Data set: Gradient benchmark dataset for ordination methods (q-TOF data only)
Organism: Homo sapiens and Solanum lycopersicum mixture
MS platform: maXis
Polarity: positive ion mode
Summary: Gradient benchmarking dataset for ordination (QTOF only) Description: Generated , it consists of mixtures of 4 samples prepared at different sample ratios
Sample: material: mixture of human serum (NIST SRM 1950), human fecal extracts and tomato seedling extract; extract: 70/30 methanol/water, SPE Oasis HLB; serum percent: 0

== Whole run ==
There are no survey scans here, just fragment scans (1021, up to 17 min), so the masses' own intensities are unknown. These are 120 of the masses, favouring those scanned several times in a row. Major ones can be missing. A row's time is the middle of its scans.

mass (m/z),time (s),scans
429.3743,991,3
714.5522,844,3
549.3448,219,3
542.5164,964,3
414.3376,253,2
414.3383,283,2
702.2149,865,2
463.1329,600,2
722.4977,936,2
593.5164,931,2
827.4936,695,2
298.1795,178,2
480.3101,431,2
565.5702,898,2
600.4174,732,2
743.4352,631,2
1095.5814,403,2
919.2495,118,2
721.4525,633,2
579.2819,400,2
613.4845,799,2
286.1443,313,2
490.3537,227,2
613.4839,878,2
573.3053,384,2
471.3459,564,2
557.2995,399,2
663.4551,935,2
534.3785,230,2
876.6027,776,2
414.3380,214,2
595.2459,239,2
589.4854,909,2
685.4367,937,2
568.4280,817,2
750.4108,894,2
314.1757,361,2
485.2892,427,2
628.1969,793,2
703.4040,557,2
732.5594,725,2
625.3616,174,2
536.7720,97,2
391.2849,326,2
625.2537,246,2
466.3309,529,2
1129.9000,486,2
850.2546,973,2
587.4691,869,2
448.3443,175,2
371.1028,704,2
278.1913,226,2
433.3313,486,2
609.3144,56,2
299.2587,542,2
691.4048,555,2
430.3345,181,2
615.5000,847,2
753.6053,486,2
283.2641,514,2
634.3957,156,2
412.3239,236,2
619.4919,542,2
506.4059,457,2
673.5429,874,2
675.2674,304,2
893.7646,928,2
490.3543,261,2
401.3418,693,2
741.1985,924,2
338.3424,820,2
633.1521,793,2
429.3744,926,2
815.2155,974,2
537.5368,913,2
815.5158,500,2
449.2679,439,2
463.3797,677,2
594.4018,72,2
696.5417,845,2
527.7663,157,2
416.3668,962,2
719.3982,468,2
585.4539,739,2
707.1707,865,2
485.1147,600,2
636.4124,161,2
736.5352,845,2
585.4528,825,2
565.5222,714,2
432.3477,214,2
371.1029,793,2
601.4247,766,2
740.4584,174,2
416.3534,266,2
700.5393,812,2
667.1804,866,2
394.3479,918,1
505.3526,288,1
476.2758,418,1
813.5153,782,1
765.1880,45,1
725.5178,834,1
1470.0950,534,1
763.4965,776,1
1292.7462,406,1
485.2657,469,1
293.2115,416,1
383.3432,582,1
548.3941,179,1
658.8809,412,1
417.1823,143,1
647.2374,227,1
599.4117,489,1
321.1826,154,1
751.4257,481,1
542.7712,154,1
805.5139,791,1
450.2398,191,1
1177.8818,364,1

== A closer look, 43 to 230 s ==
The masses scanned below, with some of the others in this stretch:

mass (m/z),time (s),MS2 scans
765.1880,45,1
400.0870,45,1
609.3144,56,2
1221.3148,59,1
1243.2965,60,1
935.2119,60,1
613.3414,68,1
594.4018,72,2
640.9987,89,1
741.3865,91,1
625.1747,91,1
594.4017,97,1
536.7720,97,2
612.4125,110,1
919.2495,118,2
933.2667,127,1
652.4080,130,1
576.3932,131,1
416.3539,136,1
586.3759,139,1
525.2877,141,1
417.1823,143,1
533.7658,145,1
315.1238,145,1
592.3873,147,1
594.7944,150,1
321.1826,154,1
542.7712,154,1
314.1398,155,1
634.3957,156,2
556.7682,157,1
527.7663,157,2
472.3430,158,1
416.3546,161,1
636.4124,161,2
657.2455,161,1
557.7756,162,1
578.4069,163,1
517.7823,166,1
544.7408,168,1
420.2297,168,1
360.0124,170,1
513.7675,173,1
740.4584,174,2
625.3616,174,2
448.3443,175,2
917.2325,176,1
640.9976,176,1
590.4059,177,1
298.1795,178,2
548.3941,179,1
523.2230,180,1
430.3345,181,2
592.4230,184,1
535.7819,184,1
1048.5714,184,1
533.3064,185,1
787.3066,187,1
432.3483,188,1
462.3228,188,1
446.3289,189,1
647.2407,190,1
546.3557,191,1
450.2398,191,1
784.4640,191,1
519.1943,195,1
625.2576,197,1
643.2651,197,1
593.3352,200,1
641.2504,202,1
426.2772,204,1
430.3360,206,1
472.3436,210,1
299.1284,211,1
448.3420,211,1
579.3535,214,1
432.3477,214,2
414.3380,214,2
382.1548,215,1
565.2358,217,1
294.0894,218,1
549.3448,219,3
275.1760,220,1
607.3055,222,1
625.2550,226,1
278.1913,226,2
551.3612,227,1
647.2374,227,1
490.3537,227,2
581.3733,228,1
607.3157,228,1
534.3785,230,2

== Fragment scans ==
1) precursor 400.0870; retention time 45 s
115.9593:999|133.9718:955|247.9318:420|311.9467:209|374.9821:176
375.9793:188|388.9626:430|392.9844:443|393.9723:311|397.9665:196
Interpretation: Reads as inorganic or metal-containing ion.

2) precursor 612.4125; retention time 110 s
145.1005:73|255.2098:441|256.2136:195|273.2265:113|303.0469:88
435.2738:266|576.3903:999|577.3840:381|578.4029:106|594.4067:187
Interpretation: Composition C33H58NO9+; not identified further. This ion alone may not settle the call.
Annotated peaks:
145.1005: C11H13+
255.2098: C19H27+
435.2738: C25H39O6+
576.3903: C33H54NO7+

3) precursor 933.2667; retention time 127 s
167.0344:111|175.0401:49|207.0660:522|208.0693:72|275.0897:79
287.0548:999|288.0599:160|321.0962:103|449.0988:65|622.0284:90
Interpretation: Composition C43H49O23+; not identified further. Likely class: Flavonoids.
Annotated peaks:
167.0344: C8H7O4+
207.0660: C11H11O4+
287.0548: C15H11O6+
321.0962: C16H17O7+

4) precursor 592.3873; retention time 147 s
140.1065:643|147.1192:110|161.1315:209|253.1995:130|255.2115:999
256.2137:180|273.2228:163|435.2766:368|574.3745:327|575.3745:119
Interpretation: Ion C33H54NO8+, likely [M+H]+ of C33H53NO8; structure open. Likely class: Steroids and steroid derivatives.
Annotated peaks:
140.1065: C8H14NO+
161.1315: C12H17+
255.2115: C19H27+
574.3745: C33H52NO7+
Ranked candidates for C33H53NO8 [M+H]+:
CC1CNC2(OC3CC4C5CCC6CC(OC7OC(CO)C(O)C(O)C7O)CCC6(C)C5CCC4(C)C3C2C)C(=O)C1 (in silico), p=11%
CC1CN=C(C(C)C2CCC3C4CC(O)C5CC(OC6OC(CO)C(O)C(O)C6O)CCC5(C)C4CCC23C)CC1=O (in silico), p=4%
none of these, p=85%

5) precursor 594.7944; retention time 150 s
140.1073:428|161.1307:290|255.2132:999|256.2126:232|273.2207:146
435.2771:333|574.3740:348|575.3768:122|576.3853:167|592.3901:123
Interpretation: Fragments with one fitting formula: 140.1073 C8H14NO+. No confident formula. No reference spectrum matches.

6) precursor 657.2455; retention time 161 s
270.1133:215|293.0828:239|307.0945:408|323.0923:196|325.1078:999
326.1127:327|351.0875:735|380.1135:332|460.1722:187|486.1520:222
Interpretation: Ion C36H37N2O10+, likely [M+H]+ of C36H36N2O10; structure open.
Annotated peaks:
270.1133: C16H16NO3+
293.0828: C21H11NO+•
323.0923: C19H15O5+
325.1078: C19H17O5+
351.0875: C20H15O6+
380.1135: C21H18NO6+
460.1722: C24H28O9+•
486.1520: C25H26O10+•
Ranked candidates for C36H36N2O10 [M+H]+:
COc1cc(C2Oc3c(OC)cc(C=CC(=O)NCC(O)c4ccc(O)cc4)cc3C2C(=O)NCC(O)c2ccc(O)cc2)ccc1O (in silico), p=20%
none of these, p=80%

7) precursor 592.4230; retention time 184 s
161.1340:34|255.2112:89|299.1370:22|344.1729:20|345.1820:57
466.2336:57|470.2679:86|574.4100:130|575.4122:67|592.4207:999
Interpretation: Ion formula probably C34H58NO7+. A better scan would help confirm this.

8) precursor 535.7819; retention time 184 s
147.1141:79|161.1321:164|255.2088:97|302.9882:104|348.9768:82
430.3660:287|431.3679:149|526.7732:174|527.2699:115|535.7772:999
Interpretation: Fragments with one fitting formula: 161.1321 C12H17+. No confident formula. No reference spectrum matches.

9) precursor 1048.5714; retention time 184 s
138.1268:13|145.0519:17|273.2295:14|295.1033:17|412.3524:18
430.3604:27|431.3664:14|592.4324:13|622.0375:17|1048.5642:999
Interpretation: Ion formula probably C51H86NO21+.

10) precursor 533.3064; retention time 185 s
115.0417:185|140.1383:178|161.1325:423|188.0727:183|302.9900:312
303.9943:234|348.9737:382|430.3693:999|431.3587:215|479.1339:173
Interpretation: Fragments with one fitting formula: 161.1325 C12H17+. No confident formula. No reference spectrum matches.

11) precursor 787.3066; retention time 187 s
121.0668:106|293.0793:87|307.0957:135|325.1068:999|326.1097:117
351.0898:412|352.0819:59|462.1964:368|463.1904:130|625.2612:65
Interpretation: Ion C42H47N2O13+, likely [M+H]+ of C42H46N2O13; structure open. Likely class: 2-arylbenzofuran flavonoids.
Annotated peaks:
307.0957: C19H15O4+
325.1068: C19H17O5+
351.0898: C23H13NO3+•
352.0819: C19H14NO6+
462.1964: C20H32NO11+

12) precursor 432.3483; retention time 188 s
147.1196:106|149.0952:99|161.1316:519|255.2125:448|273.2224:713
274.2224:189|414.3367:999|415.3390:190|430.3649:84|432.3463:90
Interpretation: Ion C27H46NO3+, likely [M+H]+ of C27H45NO3; structure open. Likely class: Steroids and steroid derivatives. A better scan would help confirm this.
Annotated peaks:
149.0952: C10H13O+
161.1316: C12H17+
273.2224: C19H29O+
414.3367: C27H44NO2+
432.3463: C27H46NO3+ precursor
Ranked candidates for C27H45NO3 [M+H]+:
CC1CNC2(OC3CC4C5CCC6CC(O)CCC6(C)C5CCC4(C)C3C2C)C(O)C1, p=16%
Peimine, CC1CCC2N(C1)CC1C3CC4C(CC(O)C5CC(O)CCC54C)C3CCC1C2(C)O, p=8%
CC1CNC2C(C)C3C(CC4C5CCC6CC(O)CCC6(C)C5CCC43C)OC2(O)C1, p=8%
CC1CNC2(CC1O)OC1CC3C4CCC5CC(O)CCC5(C)C4CCC3(C)C1C2C, p=4%
none of these, p=64%

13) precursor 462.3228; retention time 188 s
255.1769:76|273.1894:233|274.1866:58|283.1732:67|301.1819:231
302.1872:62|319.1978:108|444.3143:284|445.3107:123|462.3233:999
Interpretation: Ion formula probably C27H44NO5+.

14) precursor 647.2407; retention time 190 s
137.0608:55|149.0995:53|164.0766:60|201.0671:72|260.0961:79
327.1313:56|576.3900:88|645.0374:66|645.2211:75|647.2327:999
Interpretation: Ion formula probably C36H36N2NaO8+. This ion alone may not settle the call.

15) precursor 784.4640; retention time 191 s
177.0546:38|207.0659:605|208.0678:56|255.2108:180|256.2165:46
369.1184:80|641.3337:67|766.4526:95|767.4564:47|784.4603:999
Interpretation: Ion C44H66NO11+, likely [M+H]+ of C44H65NO11; structure open. Likely class: Steroids and steroid derivatives.
Annotated peaks:
177.0546: C10H9O3+
207.0659: C11H11O4+
255.2108: C19H27+
369.1184: C17H21O9+
641.3337: C36H49O10+
766.4526: C44H64NO10+
784.4603: C44H66NO11+ precursor
Ranked candidates for C44H65NO11 [M+H]+:
COc1cc(C=CC(=O)OCC2OC(OC3CCC4(C)C(CCC5C4CCC4(C)C5CC5OC6(CCC(C)CN6)C(C)C54)C3)C(O)C(O)C2O)cc(OC)c1O (in silico), p=14%
COc1cc(C=CC(=O)OC2C(OC3CCC4(C)C(CCC5C4CCC4(C)C5CC5OC6(CCC(C)CN6)C(C)C54)C3)OC(CO)C(O)C2O)cc(OC)c1O (in silico), p=5%
none of these, p=81%

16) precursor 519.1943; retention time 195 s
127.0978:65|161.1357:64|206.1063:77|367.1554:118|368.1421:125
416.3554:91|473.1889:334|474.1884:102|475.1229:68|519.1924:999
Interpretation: Neutral losses: CH2O2 to 473.1889. Fragments with one fitting formula: 127.0978 C5H11N4+. No confident formula. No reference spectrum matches.

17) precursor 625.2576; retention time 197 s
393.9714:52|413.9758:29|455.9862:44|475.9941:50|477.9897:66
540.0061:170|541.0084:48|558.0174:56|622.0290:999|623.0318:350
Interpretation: Ion formula probably C36H37N2O8+. Much of the strong signal is not assigned to this ion.

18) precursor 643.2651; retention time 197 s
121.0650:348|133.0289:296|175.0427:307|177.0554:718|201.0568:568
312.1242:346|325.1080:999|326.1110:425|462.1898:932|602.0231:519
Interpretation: [M+H]+ of C36H38N2O9; a weak lead is Cannabisin E, COc1cc(C(O)C(Oc2ccc(C=CC(=O)NCCc3ccc(O)cc3)cc2OC)C(=O)NCCc2ccc(O)cc2)ccc1O or something close to it.
Annotated peaks:
121.0650: C8H9O+
133.0289: C8H5O2+
177.0554: C10H9O3+
312.1242: C18H18NO4+
325.1080: C19H17O5+
462.1898: C27H28NO6+
Ranked candidates for C36H38N2O9 [M+H]+:
Cannabisin E, COc1cc(C(O)C(Oc2ccc(C=CC(=O)NCCc3ccc(O)cc3)cc2OC)C(=O)NCCc2ccc(O)cc2)ccc1O, p=49%
COc1cc(C=CC(=O)NCCc2ccc(O)cc2)cc(OC(C(=O)NCCc2ccc(O)cc2)C(O)c2ccc(O)c(OC)c2)c1, p=11%
none of these, p=40%

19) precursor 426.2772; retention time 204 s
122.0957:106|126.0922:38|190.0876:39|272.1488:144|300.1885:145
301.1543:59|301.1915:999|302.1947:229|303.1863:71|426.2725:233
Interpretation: Ion formula probably C25H36N3O3+. A better scan would help confirm this.
Annotated peaks:
122.0957: C8H12N+
300.1885: C23H24+•
301.1543: C17H21N2O3+
301.1915: C18H25N2O2+
426.2725: C25H36N3O3+ precursor

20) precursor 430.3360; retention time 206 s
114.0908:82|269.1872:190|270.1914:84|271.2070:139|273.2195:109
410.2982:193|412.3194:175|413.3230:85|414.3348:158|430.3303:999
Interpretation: No confident formula. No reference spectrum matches.

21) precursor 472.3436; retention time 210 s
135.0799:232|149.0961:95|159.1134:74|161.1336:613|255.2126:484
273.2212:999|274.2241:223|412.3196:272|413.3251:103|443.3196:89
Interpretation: Ion formula probably C29H46NO4+. A better scan would help confirm this.
Annotated peaks:
135.0799: C9H11O+
149.0961: C10H13O+
273.2212: C19H29O+
412.3196: C27H42NO2+

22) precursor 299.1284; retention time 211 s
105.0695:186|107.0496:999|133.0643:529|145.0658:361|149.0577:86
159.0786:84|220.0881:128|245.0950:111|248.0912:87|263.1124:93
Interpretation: Composition C18H19O4+; not identified further. A better scan would help confirm this.
Annotated peaks:
105.0695: C8H9+
107.0496: C7H7O+
133.0643: C9H9O+
145.0658: C10H9O+
220.0881: C16H12O+•
245.0950: C18H13O+
Ranked candidates for C18H18O4 [M+H]+:
Enterolactone, O=C1OCC(Cc2cccc(O)c2)C1Cc1cccc(O)c1, p=24%
3,4-bis[(4-hydroxyphenyl)methyl]oxolan-2-one, O=C1OCC(Cc2ccc(O)cc2)C1Cc1ccc(O)cc1, p=7%
none of these, p=69%

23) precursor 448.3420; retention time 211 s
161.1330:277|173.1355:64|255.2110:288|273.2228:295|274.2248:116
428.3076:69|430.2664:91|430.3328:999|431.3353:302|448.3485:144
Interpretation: Composition C27H46NO4+; not identified further. A better scan would help confirm this.
Annotated peaks:
161.1330: C12H17+
255.2110: C19H27+
430.3328: C27H44NO3+

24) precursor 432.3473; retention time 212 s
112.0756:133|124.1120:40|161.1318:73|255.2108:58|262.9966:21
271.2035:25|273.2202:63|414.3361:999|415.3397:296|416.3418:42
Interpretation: [M+H]+ of C27H45NO3; a weak lead is CC1CNC2C(C)C3C(CC4C5CCC6CC(O)CCC6(C)C5CCC43C)OC2(O)C1 or something close to it. Likely class: Steroids and steroid derivatives.
Annotated peaks:
112.0756: C6H10NO+
124.1120: C8H14N+
161.1318: C12H17+
255.2108: C19H27+
273.2202: C19H29O+
414.3361: C27H44NO2+
Ranked candidates for C27H45NO3 [M+H]+:
CC1CNC2C(C)C3C(CC4C5CCC6CC(O)CCC6(C)C5CCC43C)OC2(O)C1, p=24%
CC1CNC2(CC1O)OC1CC3C4CCC5CC(O)CCC5(C)C4CCC3(C)C1C2C, p=6%
Peimine, CC1CCC2N(C1)CC1C3CC4C(CC(O)C5CC(O)CCC54C)C3CCC1C2(C)O, p=3%
none of these, p=67%

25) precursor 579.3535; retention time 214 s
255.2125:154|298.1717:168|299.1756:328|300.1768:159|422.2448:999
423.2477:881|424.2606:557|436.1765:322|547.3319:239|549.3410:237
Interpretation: Ion formula probably C33H47N4O5+.
Annotated peaks:
298.1717: C23H22+•
299.1756: C18H23N2O2+
422.2448: C25H32N3O3+
424.2606: C25H34N3O3+

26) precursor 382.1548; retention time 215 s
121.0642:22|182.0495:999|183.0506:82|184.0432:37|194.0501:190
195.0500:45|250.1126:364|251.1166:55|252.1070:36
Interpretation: Likely CSc1nc(NCC=C(C)C)c2ncn(C3OC(CO)C(O)C3O)c2n1 (C16H23N5O4S, [M+H]+). Likely class: Purine nucleosides.
Annotated peaks:
182.0495: C6H8N5S+
194.0501: C7H8N5S+
250.1126: C11H16N5S+ (*n1cnc2c(NCC=C(C)C)nc(SC)nc21)
Ranked candidates for C16H23N5O4S [M+H]+:
CSc1nc(NCC=C(C)C)c2ncn(C3OC(CO)C(O)C3O)c2n1, p=73%
none of these, p=27%

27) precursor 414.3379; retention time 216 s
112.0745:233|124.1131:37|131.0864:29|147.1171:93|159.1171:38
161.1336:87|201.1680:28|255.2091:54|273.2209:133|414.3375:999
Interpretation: Elutes with scan 24, and the two masses fit one molecule, C27H45NO3, as [M+H]+ there and [M+H-H2O]+ here. So this ion is probably C27H44NO2+.

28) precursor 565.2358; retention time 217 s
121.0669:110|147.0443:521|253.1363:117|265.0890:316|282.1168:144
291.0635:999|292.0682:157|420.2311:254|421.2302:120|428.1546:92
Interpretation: Composition C34H33N2O6+; not identified further. A better scan would help confirm this.

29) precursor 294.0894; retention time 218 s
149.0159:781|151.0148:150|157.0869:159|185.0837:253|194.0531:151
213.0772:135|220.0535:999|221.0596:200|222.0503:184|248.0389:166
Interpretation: No confident formula. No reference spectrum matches.

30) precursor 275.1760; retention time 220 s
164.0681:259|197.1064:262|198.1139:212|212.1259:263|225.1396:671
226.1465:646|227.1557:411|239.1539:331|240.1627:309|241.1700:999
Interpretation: Probably not a sample metabolite as such: calcium adduct ion, CaC13H28N2Na+.

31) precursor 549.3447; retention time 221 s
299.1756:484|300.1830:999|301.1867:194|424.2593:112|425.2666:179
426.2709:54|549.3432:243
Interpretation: Ion C32H45N4O4+, likely [M+H]+ of C32H44N4O4; structure open. Likely class: Tetrapyrroles and derivatives. A better scan would help confirm this.
Annotated peaks:
299.1756: C18H23N2O2+
300.1830: C18H24N2O2+•
424.2593: C25H34N3O3+
425.2666: C25H35N3O3+•
549.3432: C32H45N4O4+ precursor

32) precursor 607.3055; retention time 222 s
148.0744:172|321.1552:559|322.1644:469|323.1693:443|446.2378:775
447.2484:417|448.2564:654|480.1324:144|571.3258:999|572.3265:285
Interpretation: Neutral losses: HCl to 571.3258. No confident formula. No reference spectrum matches.

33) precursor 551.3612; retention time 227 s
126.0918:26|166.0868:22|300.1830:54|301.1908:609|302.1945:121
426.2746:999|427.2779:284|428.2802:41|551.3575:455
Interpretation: Ion formula probably C32H47N4O4+.
Annotated peaks:
301.1908: C18H25N2O2+
426.2746: C25H36N3O3+
551.3575: C32H47N4O4+ precursor

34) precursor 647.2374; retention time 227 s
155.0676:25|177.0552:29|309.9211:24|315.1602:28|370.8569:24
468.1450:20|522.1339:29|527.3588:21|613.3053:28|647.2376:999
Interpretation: Ion formula probably C36H36N2NaO8+. This ion alone may not settle the call.

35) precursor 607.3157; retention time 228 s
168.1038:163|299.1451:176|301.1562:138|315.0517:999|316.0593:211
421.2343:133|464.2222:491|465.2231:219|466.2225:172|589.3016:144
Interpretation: Ion C33H43N4O7+, likely [M+H]+ of C33H42N4O7; structure open. A better scan would help confirm this.
Annotated peaks:
301.1562: C20H19N3+•
421.2343: C22H33N2O6+
464.2222: C31H30NO3+
466.2225: C27H32NO6+
589.3016: C33H41N4O6+

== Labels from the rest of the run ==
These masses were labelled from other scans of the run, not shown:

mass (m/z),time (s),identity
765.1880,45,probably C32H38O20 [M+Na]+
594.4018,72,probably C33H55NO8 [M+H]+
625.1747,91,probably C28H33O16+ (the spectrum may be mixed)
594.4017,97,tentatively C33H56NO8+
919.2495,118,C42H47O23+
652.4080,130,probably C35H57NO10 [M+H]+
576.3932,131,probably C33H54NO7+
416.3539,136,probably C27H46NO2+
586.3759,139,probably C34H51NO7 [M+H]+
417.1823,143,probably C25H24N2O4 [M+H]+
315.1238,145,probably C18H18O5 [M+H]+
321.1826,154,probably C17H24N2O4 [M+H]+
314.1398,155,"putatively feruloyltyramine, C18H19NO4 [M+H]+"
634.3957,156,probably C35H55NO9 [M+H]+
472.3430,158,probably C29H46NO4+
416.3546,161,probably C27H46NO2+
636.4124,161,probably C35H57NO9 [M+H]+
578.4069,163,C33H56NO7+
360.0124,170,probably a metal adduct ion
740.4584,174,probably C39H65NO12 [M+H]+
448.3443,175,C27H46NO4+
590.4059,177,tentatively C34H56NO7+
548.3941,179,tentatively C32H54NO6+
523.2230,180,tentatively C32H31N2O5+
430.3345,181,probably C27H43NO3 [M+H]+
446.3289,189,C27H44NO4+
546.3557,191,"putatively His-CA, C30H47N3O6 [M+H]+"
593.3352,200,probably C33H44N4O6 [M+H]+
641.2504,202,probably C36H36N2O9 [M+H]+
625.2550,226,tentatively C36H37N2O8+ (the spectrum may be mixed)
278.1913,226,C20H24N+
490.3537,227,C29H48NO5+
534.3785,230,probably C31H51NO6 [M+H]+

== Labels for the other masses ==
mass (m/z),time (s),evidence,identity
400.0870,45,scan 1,probably an inorganic or metal-containing ion
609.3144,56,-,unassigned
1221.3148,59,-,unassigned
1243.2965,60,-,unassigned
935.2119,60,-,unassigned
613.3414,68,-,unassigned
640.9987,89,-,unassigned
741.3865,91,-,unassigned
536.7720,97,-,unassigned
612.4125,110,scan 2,probably C33H58NO9+
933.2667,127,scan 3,C43H49O23+
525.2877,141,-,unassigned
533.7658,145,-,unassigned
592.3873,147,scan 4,probably C33H53NO8 [M+H]+
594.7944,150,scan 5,unassigned
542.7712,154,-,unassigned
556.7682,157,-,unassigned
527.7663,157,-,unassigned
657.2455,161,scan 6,probably C36H36N2O10 [M+H]+
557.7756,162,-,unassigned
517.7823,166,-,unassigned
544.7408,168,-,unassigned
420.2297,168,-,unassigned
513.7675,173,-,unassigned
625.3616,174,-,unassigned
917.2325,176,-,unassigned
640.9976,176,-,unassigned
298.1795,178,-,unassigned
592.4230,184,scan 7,tentatively C34H58NO7+
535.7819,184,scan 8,unassigned
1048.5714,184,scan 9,tentatively C51H86NO21+
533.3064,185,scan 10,unassigned
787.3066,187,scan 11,probably C42H46N2O13 [M+H]+
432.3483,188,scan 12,probably C27H45NO3 [M+H]+
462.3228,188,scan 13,tentatively C27H44NO5+
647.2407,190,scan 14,tentatively C36H36N2NaO8+
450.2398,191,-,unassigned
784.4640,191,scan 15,probably C44H65NO11 [M+H]+
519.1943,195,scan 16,unassigned
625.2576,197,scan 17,tentatively C36H37N2O8+ (the spectrum may be mixed)
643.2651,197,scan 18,"tentatively Cannabisin E or an isomer, C36H38N2O9 [M+H]+"
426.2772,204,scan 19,tentatively C25H36N3O3+
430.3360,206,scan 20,unassigned
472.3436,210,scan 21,tentatively C29H46NO4+
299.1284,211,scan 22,probably C18H19O4+
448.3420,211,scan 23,probably C27H46NO4+
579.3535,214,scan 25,tentatively C33H47N4O5+
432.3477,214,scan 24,"tentatively CC1CNC2C(C)C3C(CC4C5CCC6CC(O)CCC6(C)C5CCC43C)OC2(O)C1 or an isomer, C27H45NO3 [M+H]+"
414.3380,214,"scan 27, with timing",probably [M+H-H2O]+ of the molecule that gives 432.3477 (C27H45NO3)
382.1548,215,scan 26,"likely CSc1nc(NCC=C(C)C)c2ncn(C3OC(CO)C(O)C3O)c2n1, C16H23N5O4S [M+H]+"
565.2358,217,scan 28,probably C34H33N2O6+
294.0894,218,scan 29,unassigned
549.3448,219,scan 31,probably C32H44N4O4 [M+H]+
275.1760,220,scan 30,probably a calcium adduct ion
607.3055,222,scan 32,unassigned
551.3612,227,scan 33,tentatively C32H47N4O4+
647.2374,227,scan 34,tentatively C36H36N2NaO8+
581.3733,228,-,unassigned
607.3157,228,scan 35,probably C33H42N4O7 [M+H]+

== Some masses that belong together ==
- At 214 s, 2 masses probably come from one molecule, tentatively CC1CNC2C(C)C3C(CC4C5CCC6CC(O)CCC6(C)C5CCC43C)OC2(O)C1 or an isomer (C27H45NO3): 432.3477 [M+H]+ and 414.3380 [M+H-H2O]+.